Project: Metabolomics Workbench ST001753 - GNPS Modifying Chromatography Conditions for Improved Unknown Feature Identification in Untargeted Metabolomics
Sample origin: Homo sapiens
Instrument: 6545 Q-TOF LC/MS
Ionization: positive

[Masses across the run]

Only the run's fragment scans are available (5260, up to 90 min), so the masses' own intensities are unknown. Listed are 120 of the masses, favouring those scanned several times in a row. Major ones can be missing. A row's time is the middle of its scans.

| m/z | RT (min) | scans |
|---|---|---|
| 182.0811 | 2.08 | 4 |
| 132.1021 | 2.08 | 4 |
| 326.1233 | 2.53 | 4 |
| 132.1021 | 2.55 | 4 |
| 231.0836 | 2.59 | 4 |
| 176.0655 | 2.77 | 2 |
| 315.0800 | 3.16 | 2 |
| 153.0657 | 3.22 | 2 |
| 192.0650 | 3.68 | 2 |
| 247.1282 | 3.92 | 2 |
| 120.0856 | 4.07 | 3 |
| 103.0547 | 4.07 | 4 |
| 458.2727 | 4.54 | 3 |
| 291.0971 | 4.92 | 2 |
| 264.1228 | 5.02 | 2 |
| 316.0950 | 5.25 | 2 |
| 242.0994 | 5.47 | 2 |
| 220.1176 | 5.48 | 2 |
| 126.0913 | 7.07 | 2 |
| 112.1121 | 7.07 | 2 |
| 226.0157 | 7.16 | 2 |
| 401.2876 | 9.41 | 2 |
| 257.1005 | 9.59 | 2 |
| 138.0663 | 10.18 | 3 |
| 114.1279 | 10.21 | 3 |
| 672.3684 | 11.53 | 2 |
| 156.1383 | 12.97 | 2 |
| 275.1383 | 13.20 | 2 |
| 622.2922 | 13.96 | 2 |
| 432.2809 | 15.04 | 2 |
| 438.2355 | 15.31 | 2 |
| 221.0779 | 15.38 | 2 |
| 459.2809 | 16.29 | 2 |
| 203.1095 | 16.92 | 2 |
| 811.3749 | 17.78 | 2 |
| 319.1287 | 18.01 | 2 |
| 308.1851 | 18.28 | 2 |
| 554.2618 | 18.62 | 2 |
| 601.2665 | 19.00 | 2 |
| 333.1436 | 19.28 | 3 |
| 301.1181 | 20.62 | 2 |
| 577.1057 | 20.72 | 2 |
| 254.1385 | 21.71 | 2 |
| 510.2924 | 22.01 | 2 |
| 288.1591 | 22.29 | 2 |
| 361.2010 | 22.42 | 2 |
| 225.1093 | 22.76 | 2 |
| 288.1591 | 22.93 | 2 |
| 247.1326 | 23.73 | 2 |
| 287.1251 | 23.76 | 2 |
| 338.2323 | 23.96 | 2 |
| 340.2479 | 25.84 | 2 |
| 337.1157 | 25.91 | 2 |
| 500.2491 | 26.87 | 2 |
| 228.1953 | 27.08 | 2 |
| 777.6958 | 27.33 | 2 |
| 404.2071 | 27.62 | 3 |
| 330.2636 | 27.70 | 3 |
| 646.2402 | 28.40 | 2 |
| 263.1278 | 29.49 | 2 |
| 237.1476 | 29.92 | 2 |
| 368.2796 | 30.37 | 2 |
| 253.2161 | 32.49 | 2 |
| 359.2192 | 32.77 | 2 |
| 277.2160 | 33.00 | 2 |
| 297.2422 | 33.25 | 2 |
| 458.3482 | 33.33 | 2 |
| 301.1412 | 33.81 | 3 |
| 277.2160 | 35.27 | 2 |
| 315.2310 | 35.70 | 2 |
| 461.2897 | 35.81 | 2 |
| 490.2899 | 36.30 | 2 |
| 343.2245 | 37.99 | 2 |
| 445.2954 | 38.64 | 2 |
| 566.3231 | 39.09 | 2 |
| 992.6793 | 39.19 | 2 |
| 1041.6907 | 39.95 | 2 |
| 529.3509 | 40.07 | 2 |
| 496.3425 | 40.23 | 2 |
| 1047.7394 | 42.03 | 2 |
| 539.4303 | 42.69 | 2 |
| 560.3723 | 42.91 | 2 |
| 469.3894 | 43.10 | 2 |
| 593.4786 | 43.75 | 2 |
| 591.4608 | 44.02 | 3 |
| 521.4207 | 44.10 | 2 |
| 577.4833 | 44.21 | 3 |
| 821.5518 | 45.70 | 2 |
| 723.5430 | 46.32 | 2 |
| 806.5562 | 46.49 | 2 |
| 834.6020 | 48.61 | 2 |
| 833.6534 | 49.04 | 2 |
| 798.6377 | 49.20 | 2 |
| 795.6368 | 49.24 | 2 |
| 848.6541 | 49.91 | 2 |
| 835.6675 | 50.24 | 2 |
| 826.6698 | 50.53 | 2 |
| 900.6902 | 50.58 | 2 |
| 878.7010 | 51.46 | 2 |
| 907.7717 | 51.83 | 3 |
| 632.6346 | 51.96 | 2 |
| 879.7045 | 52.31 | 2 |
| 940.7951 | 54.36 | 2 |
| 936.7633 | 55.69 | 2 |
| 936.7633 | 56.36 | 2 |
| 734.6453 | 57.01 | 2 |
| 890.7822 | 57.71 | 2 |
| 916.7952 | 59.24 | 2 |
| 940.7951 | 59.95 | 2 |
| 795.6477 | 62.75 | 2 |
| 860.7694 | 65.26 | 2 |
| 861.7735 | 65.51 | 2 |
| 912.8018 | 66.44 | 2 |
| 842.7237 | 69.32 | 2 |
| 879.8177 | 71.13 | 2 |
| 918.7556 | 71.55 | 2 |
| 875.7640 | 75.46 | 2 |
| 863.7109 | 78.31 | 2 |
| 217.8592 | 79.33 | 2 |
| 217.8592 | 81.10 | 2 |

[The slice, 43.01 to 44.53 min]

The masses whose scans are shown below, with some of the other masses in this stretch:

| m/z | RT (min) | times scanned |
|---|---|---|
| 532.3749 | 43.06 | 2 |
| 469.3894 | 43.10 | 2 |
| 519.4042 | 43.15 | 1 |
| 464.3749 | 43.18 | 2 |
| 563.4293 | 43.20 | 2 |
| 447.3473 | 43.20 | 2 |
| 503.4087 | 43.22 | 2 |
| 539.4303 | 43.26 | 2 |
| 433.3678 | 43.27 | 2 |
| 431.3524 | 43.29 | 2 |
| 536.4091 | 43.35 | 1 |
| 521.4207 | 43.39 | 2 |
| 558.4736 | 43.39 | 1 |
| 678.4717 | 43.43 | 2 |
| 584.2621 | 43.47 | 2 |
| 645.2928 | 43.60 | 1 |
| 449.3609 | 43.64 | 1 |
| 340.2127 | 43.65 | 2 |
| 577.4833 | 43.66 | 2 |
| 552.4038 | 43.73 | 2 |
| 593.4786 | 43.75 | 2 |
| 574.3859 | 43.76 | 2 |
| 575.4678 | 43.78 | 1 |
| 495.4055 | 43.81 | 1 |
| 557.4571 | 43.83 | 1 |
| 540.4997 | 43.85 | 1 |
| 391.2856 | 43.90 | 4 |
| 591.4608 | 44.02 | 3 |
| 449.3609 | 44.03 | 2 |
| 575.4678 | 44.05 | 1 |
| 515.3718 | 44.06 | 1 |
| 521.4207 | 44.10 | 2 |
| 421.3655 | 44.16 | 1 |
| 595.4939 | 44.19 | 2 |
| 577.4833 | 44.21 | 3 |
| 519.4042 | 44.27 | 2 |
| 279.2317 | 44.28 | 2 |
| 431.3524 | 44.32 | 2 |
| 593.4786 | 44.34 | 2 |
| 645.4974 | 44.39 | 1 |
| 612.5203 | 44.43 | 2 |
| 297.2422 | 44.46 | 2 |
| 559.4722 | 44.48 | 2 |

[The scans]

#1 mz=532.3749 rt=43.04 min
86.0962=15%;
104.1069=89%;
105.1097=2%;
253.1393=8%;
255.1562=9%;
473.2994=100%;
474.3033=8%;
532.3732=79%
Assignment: Lipid LPC O-18:0 (C26H56NO6P, [M+Na]+), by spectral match.
Peak formulas, by exact mass: 532.3732: precursor | 473.2994: C23H47NaO6P+ (C3H9N lost) | 104.1069: C5H14NO+ | 86.0962: C5H12N+

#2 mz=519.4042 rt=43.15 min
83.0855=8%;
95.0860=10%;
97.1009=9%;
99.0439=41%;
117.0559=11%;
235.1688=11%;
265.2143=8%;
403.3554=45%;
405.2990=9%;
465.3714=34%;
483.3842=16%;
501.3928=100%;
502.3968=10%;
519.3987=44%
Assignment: Ion formula C32H55O5+; adduct and structure open. Estimated probability 0.96.
Peak formulas, by exact mass: 519.3987: precursor | 501.3928: C32H53O4+ (H2O lost) | 483.3842: C32H51O3+ (2 H2O lost) | 465.3714: C32H49O2+ (3 H2O lost) | 405.2990: C25H41O4+ | 403.3554: C27H47O2+ | 265.2143: C17H29O2+ | 235.1688: C15H23O2+ | 99.0439: C5H7O2+ | 97.1009: C7H13+ | 95.0860: C7H11+ | 83.0855: C6H11+

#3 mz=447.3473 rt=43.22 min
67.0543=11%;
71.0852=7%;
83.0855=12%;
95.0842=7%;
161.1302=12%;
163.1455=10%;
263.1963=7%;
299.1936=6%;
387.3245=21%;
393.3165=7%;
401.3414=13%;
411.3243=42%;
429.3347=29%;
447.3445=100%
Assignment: Ion formula C28H47O4+; adduct and structure open. Estimated probability 0.99. Class: Steroids and steroid derivatives.
Peak formulas, by exact mass: 447.3445: precursor | 429.3347: C28H45O3+ (H2O lost) | 411.3243: C28H43O2+ (2 H2O lost) | 401.3414: C27H45O2+ (CH2O2 lost) | 387.3245: C26H43O2+ (C2H4O2 lost) | 83.0855: C6H11+ | 71.0852: C5H11+ | 67.0543: C5H7+

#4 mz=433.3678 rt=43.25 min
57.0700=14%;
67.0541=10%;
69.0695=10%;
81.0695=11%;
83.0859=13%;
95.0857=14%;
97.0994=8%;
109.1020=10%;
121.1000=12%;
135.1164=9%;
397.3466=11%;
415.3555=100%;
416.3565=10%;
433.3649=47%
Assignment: Ion formula C28H49O3+; adduct and structure open. Estimated probability 0.99.
Peak formulas, by exact mass: 433.3649: precursor | 415.3555: C28H47O2+ (H2O lost) | 397.3466: C28H45O+ (2 H2O lost) | 135.1164: C10H15+ | 121.1000: C9H13+ | 95.0857: C7H11+ | 83.0859: C6H11+ | 81.0695: C6H9+ | 69.0695: C5H9+ | 67.0541: C5H7+ | 57.0700: C4H9+

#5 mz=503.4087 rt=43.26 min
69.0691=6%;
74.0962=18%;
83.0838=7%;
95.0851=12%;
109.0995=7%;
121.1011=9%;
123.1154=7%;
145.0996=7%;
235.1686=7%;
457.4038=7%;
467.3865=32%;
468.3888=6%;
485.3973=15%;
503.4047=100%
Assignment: Losses from the precursor: H2O to 485.3973, 2 H2O to 467.3865, CH2O2 to 457.4038. Fragments with one fitting formula: 121.1011 C9H13+, 95.0851 C7H11+, 74.0962 C4H12N+, 69.0691 C5H9+.

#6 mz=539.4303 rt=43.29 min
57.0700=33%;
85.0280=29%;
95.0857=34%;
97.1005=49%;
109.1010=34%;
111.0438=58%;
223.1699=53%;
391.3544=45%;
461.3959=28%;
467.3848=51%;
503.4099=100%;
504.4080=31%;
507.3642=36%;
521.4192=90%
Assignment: Tentative composition C32H59O6+. Estimated probability 0.77.
Peak formulas, by exact mass: 521.4192: C32H57O5+ (H2O lost) | 503.4099: C32H55O4+ (2 H2O lost) | 461.3959: C30H53O3+ (C2H6O3 lost) | 391.3544: C26H47O2+ | 111.0438: C6H7O2+ | 109.1010: C8H13+ | 97.1005: C7H13+ | 95.0857: C7H11+ | 85.0280: C4H5O2+ | 57.0700: C4H9+

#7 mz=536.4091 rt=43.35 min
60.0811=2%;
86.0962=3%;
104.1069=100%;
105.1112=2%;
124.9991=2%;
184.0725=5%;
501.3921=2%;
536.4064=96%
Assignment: Probably LPC O-20:1, C28H58NO6P, as [M+H]+. Estimated probability 0.87.
Peak formulas, by exact mass: 536.4064: precursor | 184.0725: C5H15NO4P+ | 104.1069: C5H14NO+

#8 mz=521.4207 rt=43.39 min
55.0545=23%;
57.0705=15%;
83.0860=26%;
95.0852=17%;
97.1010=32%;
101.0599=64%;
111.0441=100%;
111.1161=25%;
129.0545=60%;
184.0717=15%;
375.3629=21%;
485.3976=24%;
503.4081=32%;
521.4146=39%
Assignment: Level 4: C32H56O5 | [M+H]+.
Peak formulas, by exact mass: 521.4146: precursor | 503.4081: C32H55O4+ (H2O lost) | 485.3976: C32H53O3+ (2 H2O lost) | 375.3629: C26H47O+ | 129.0545: C6H9O3+ | 111.1161: C8H15+ | 111.0441: C6H7O2+ | 101.0599: C5H9O2+ | 97.1010: C7H13+ | 95.0852: C7H11+ | 83.0860: C6H11+ | 57.0705: C4H9+ | 55.0545: C4H7+

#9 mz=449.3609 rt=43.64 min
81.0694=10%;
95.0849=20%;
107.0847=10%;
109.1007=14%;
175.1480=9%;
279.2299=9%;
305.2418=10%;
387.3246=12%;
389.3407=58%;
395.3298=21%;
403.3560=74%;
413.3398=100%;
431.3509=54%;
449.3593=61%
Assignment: Tentative composition C28H49O4+. Estimated probability 0.84.
Peak formulas, by exact mass: 449.3593: precursor | 431.3509: C28H47O3+ (H2O lost) | 413.3398: C28H45O2+ (2 H2O lost) | 403.3560: C27H47O2+ (CH2O2 lost) | 395.3298: C28H43O+ (3 H2O lost) | 389.3407: C26H45O2+ (C2H4O2 lost) | 387.3246: C26H43O2+ (C2H6O2 lost) | 279.2299: C18H31O2+ | 175.1480: C13H19+ | 109.1007: C8H13+ | 107.0847: C8H11+ | 95.0849: C7H11+ | 81.0694: C6H9+
Chance of each structure for C28H48O4 [M+H]+: Typhasterol, CC(C)C(C)C(O)C(O)C(C)C1CCC2C3CC(=O)C4CC(O)CCC4(C)C3CCC12C 0.24 | not listed 0.76

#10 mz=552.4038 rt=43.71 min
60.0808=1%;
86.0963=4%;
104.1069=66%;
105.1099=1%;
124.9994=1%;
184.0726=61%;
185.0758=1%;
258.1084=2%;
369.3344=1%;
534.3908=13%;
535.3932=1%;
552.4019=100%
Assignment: Level 3: LPC 20:0 | C28H58NO7P | [M+H]+.
Peak formulas, by exact mass: 552.4019: precursor | 534.3908: C28H57NO6P+ (H2O lost) | 184.0726: C5H15NO4P+ | 104.1069: C5H14NO+ | 86.0963: C5H12N+

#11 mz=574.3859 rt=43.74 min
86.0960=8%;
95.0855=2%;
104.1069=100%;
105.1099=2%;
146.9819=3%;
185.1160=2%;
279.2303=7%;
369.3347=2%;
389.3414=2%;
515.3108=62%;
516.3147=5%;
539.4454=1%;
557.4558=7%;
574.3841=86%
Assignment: Comes out with scan 10, and the two masses fit one molecule, C28H58NO7P, as [M+H]+ there and [M+Na]+ here. Probably PC O-20:0, C28H58NO7P, as [M+Na]+. Another ion of the same compound would help confirm this. Estimated probability 0.76.
Peak formulas, by exact mass: 574.3841: precursor | 515.3108: C25H49NaO7P+ (C3H9N lost) | 279.2303: C18H31O2+ | 104.1069: C5H14NO+ | 86.0960: C5H12N+

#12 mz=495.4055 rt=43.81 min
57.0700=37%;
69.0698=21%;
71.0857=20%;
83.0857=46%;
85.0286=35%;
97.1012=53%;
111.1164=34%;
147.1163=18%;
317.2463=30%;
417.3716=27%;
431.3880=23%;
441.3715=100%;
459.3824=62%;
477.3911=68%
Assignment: Tentative composition C30H55O5+. Estimated probability 0.80.
Peak formulas, by exact mass: 477.3911: C30H53O4+ (H2O lost) | 459.3824: C30H51O3+ (2 H2O lost) | 441.3715: C30H49O2+ (3 H2O lost) | 431.3880: C29H51O2+ (CH2O2 + H2O lost) | 417.3716: C28H49O2+ (C2H6O3 lost) | 147.1163: C11H15+ | 111.1164: C8H15+ | 97.1012: C7H13+ | 85.0286: C4H5O2+ | 83.0857: C6H11+ | 71.0857: C5H11+ | 69.0698: C5H9+ | 57.0700: C4H9+

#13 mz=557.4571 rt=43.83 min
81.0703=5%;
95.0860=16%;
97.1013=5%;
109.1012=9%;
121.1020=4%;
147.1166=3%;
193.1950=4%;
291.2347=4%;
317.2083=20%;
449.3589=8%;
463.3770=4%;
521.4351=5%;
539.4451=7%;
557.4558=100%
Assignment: Tentative composition C36H61O4+. Estimated probability 0.89.
Peak formulas, by exact mass: 557.4558: precursor | 539.4451: C36H59O3+ (H2O lost) | 521.4351: C36H57O2+ (2 H2O lost) | 463.3770: C29H51O4+ (C7H10 lost) | 193.1950: C14H25+ | 147.1166: C11H15+ | 109.1012: C8H13+ | 97.1013: C7H13+ | 95.0860: C7H11+ | 81.0703: C6H9+

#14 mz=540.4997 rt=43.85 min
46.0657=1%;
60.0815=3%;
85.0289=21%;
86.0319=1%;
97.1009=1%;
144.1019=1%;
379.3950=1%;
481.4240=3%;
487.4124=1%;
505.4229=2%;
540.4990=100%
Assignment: Level 3: CAR 26:0 | C33H65NO4 | [M+H]+.
Peak formulas, by exact mass: 540.4990: precursor | 481.4240: C30H57O4+ (C3H9N lost) | 85.0289: C4H5O2+ | 60.0815: C3H10N+

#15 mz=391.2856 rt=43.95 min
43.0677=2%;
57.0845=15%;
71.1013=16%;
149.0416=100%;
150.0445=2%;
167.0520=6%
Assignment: Likely siloxane background ion. Estimated probability 0.95.

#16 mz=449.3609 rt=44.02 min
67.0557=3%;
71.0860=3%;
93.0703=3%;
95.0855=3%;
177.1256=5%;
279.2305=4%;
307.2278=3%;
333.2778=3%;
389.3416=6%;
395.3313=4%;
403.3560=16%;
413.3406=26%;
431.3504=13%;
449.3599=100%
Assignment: Tentative composition C28H49O4+. Estimated probability 0.77.
Peak formulas, by exact mass: 449.3599: precursor | 431.3504: C28H47O3+ (H2O lost) | 413.3406: C28H45O2+ (2 H2O lost) | 403.3560: C27H47O2+ (CH2O2 lost) | 395.3313: C28H43O+ (3 H2O lost) | 389.3416: C26H45O2+ (C2H4O2 lost) | 333.2778: C22H37O2+ | 279.2305: C18H31O2+ | 95.0855: C7H11+ | 93.0703: C7H9+ | 71.0860: C5H11+

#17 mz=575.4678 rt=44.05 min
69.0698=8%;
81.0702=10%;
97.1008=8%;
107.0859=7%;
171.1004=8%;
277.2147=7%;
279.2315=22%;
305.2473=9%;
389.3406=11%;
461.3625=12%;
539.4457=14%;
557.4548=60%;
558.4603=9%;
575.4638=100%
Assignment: Tentative composition C36H63O5+. Estimated probability 0.83.
Peak formulas, by exact mass: 575.4638: precursor | 557.4548: C36H61O4+ (H2O lost) | 539.4457: C36H59O3+ (2 H2O lost) | 461.3625: C29H49O4+ | 389.3406: C26H45O2+ | 305.2473: C20H33O2+ | 279.2315: C18H31O2+ | 277.2147: C18H29O2+ | 171.1004: C9H15O3+ | 107.0859: C8H11+ | 97.1008: C7H13+ | 81.0702: C6H9+ | 69.0698: C5H9+

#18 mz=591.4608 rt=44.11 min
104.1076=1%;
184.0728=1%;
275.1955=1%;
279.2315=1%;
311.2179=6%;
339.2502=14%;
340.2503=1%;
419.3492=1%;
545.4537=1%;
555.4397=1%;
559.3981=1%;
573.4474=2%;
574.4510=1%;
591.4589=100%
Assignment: Losses from the precursor: H2O to 573.4474. Formula candidates: C34H64NaO6+ 0.13.

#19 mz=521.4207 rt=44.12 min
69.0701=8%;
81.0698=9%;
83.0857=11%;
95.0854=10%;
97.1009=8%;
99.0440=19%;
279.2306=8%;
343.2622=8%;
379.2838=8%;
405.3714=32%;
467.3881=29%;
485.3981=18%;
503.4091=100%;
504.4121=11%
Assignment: Tentative composition C32H57O5+. Estimated probability 0.83.
Peak formulas, by exact mass: 503.4091: C32H55O4+ (H2O lost) | 485.3981: C32H53O3+ (2 H2O lost) | 467.3881: C32H51O2+ (3 H2O lost) | 405.3714: C27H49O2+ | 379.2838: C23H39O4+ | 279.2306: C18H31O2+ | 99.0440: C5H7O2+ | 97.1009: C7H13+ | 95.0854: C7H11+ | 83.0857: C6H11+ | 81.0698: C6H9+ | 69.0701: C5H9+

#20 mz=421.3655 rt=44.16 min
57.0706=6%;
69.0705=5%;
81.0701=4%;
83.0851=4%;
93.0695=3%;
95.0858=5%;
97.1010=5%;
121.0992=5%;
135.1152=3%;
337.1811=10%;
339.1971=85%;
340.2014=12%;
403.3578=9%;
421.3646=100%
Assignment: Fragments with one fitting formula: 97.1010 C7H13+, 95.0858 C7H11+, 69.0705 C5H9+.

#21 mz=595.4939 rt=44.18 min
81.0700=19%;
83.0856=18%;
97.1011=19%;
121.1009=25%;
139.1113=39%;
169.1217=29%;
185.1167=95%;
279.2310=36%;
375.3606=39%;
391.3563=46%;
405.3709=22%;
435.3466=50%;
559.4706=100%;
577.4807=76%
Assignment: Tentative composition C36H67O6+. Estimated probability 0.73.
Peak formulas, by exact mass: 577.4807: C36H65O5+ (H2O lost) | 559.4706: C36H63O4+ (2 H2O lost) | 435.3466: C27H47O4+ | 405.3709: C27H49O2+ | 391.3563: C26H47O2+ | 375.3606: C26H47O+ | 279.2310: C18H31O2+ | 185.1167: C10H17O3+ | 169.1217: C10H17O2+ | 139.1113: C9H15O+ | 121.1009: C9H13+ | 97.1011: C7H13+ | 83.0856: C6H11+ | 81.0700: C6H9+

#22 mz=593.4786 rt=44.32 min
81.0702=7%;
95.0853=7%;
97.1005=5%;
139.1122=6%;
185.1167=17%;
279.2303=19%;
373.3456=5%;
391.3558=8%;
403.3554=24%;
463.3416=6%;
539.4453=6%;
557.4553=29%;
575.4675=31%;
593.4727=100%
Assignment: Ion formula C36H65O6+; adduct and structure open. Estimated probability 0.94.
Peak formulas, by exact mass: 593.4727: precursor | 575.4675: C36H63O5+ (H2O lost) | 557.4553: C36H61O4+ (2 H2O lost) | 539.4453: C36H59O3+ (3 H2O lost) | 463.3416: C28H47O5+ | 403.3554: C27H47O2+ | 391.3558: C26H47O2+ | 373.3456: C26H45O+ | 279.2303: C18H31O2+ | 185.1167: C10H17O3+ | 139.1122: C9H15O+ | 97.1005: C7H13+ | 95.0853: C7H11+ | 81.0702: C6H9+

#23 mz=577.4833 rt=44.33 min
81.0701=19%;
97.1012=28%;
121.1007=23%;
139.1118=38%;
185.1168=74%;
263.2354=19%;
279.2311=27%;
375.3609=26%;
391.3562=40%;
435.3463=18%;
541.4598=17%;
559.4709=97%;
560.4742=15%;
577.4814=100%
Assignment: Tentative composition C36H65O5+. Estimated probability 0.71.
Peak formulas, by exact mass: 577.4814: precursor | 559.4709: C36H63O4+ (H2O lost) | 541.4598: C36H61O3+ (2 H2O lost) | 435.3463: C27H47O4+ | 391.3562: C26H47O2+ | 375.3609: C26H47O+ | 279.2311: C18H31O2+ | 263.2354: C18H31O+ | 185.1168: C10H17O3+ | 139.1118: C9H15O+ | 121.1007: C9H13+ | 97.1012: C7H13+ | 81.0701: C6H9+

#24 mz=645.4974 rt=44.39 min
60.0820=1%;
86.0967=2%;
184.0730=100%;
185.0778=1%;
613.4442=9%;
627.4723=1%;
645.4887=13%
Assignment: Level 3: SM 30:2;O2 | C35H69N2O6P | [M+H]+.
Peak formulas, by exact mass: 645.4887: precursor | 184.0730: C5H15NO4P+

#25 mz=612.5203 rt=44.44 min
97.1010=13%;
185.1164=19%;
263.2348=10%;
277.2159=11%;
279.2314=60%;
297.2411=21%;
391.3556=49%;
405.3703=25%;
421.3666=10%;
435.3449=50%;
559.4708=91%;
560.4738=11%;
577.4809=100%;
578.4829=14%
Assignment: C36H70NO6+; most likely C36H66O6 as [M+NH4]+. No structure assigned. Estimated probability 0.93.
Peak formulas, by exact mass: 577.4809: C36H65O5+ (H2O + NH3 lost) | 559.4708: C36H63O4+ (2 H2O + NH3 lost) | 421.3666: C27H49O3+ | 405.3703: C27H49O2+ | 391.3556: C26H47O2+ | 297.2411: C18H33O3+ | 279.2314: C18H31O2+ | 277.2159: C18H29O2+ | 185.1164: C10H17O3+ | 97.1010: C7H13+

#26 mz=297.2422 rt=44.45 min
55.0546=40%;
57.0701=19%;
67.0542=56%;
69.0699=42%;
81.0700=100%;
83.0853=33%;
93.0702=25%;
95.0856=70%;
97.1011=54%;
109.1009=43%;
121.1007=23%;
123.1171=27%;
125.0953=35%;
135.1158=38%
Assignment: Ion formula C18H33O3+; adduct and structure open. Estimated probability 1.00.
Peak formulas, by exact mass: 135.1158: C10H15+ | 125.0953: C8H13O+ | 123.1171: C9H15+ | 121.1007: C9H13+ | 109.1009: C8H13+ | 97.1011: C7H13+ | 95.0856: C7H11+ | 93.0702: C7H9+ | 83.0853: C6H11+ | 81.0700: C6H9+ | 69.0699: C5H9+ | 67.0542: C5H7+ | 57.0701: C4H9+ | 55.0546: C4H7+

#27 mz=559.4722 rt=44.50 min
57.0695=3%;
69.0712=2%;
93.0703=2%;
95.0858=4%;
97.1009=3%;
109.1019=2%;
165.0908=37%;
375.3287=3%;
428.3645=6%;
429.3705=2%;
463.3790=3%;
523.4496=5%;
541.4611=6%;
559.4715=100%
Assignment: Precursor ion composition C36H63O4+; no structure assigned.
Peak formulas, by exact mass: 559.4715: precursor | 541.4611: C36H61O3+ (H2O lost) | 523.4496: C36H59O2+ (2 H2O lost) | 463.3790: C29H51O4+ (C7H12 lost) | 428.3645: C29H48O2+• | 165.0908: C10H13O2+ | 109.1019: C8H13+ | 97.1009: C7H13+ | 95.0858: C7H11+ | 93.0703: C7H9+ | 57.0695: C4H9+

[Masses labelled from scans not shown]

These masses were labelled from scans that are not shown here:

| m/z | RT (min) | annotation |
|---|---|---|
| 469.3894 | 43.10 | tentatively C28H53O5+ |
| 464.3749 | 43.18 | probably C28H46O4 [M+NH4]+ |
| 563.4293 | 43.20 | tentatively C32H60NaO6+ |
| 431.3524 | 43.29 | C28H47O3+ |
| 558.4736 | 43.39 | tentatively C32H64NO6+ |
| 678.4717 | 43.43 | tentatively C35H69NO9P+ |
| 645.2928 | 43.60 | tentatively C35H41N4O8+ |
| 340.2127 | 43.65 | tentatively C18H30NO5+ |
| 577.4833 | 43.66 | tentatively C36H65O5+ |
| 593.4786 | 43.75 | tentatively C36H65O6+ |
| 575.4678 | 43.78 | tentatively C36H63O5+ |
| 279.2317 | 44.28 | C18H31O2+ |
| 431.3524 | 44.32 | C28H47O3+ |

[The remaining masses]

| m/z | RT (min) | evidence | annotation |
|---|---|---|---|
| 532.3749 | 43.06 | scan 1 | putatively LPC O-18:0, C26H56NO6P [M+Na]+ |
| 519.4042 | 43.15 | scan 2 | C32H55O5+ |
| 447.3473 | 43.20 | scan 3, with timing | probably [M+H]+ of the molecule that gives 464.3749 (C28H46O4) |
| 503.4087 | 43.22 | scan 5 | unassigned |
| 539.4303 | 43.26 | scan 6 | tentatively C32H59O6+ |
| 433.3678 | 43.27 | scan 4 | C28H49O3+ |
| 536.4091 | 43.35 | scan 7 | likely LPC O-20:1, C28H58NO6P [M+H]+ |
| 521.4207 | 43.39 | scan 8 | probably C32H56O5 [M+H]+ |
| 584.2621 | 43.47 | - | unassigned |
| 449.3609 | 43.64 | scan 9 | tentatively C28H49O4+ |
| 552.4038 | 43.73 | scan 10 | LPC 20:0, C28H58NO7P [M+H]+ |
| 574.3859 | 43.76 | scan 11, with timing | probably [M+Na]+ of the molecule that gives 552.4038 (LPC 20:0) |
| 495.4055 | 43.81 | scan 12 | tentatively C30H55O5+ |
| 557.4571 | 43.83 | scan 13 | tentatively C36H61O4+ |
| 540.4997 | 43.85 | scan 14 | CAR 26:0, C33H65NO4 [M+H]+ |
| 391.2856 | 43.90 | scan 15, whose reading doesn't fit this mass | unassigned |
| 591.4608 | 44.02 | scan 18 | unassigned |
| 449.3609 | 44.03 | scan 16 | tentatively C28H49O4+ |
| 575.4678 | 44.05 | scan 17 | tentatively C36H63O5+ |
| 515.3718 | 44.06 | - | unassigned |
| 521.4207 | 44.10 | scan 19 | tentatively C32H57O5+ |
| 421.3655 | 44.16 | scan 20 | unassigned |
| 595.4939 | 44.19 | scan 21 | tentatively C36H67O6+ |
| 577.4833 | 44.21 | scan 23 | tentatively C36H65O5+ |
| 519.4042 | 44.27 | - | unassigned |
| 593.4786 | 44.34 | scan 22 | C36H65O6+ |
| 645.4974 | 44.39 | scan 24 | SM 30:2;O2, C35H69N2O6P [M+H]+ |
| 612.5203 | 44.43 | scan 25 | probably C36H66O6 [M+NH4]+ |
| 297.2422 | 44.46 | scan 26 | C18H33O3+ |
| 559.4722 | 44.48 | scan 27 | C36H63O4+ |

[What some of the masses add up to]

- At 43.18 min, 2 masses probably come from one molecule, C28H46O4: 464.3749 [M+NH4]+ and 447.3473 [M+H]+.
- At 43.73 min, 2 masses probably come from one molecule, LPC 20:0 (C28H58NO7P): 552.4038 [M+H]+ and 574.3859 [M+Na]+.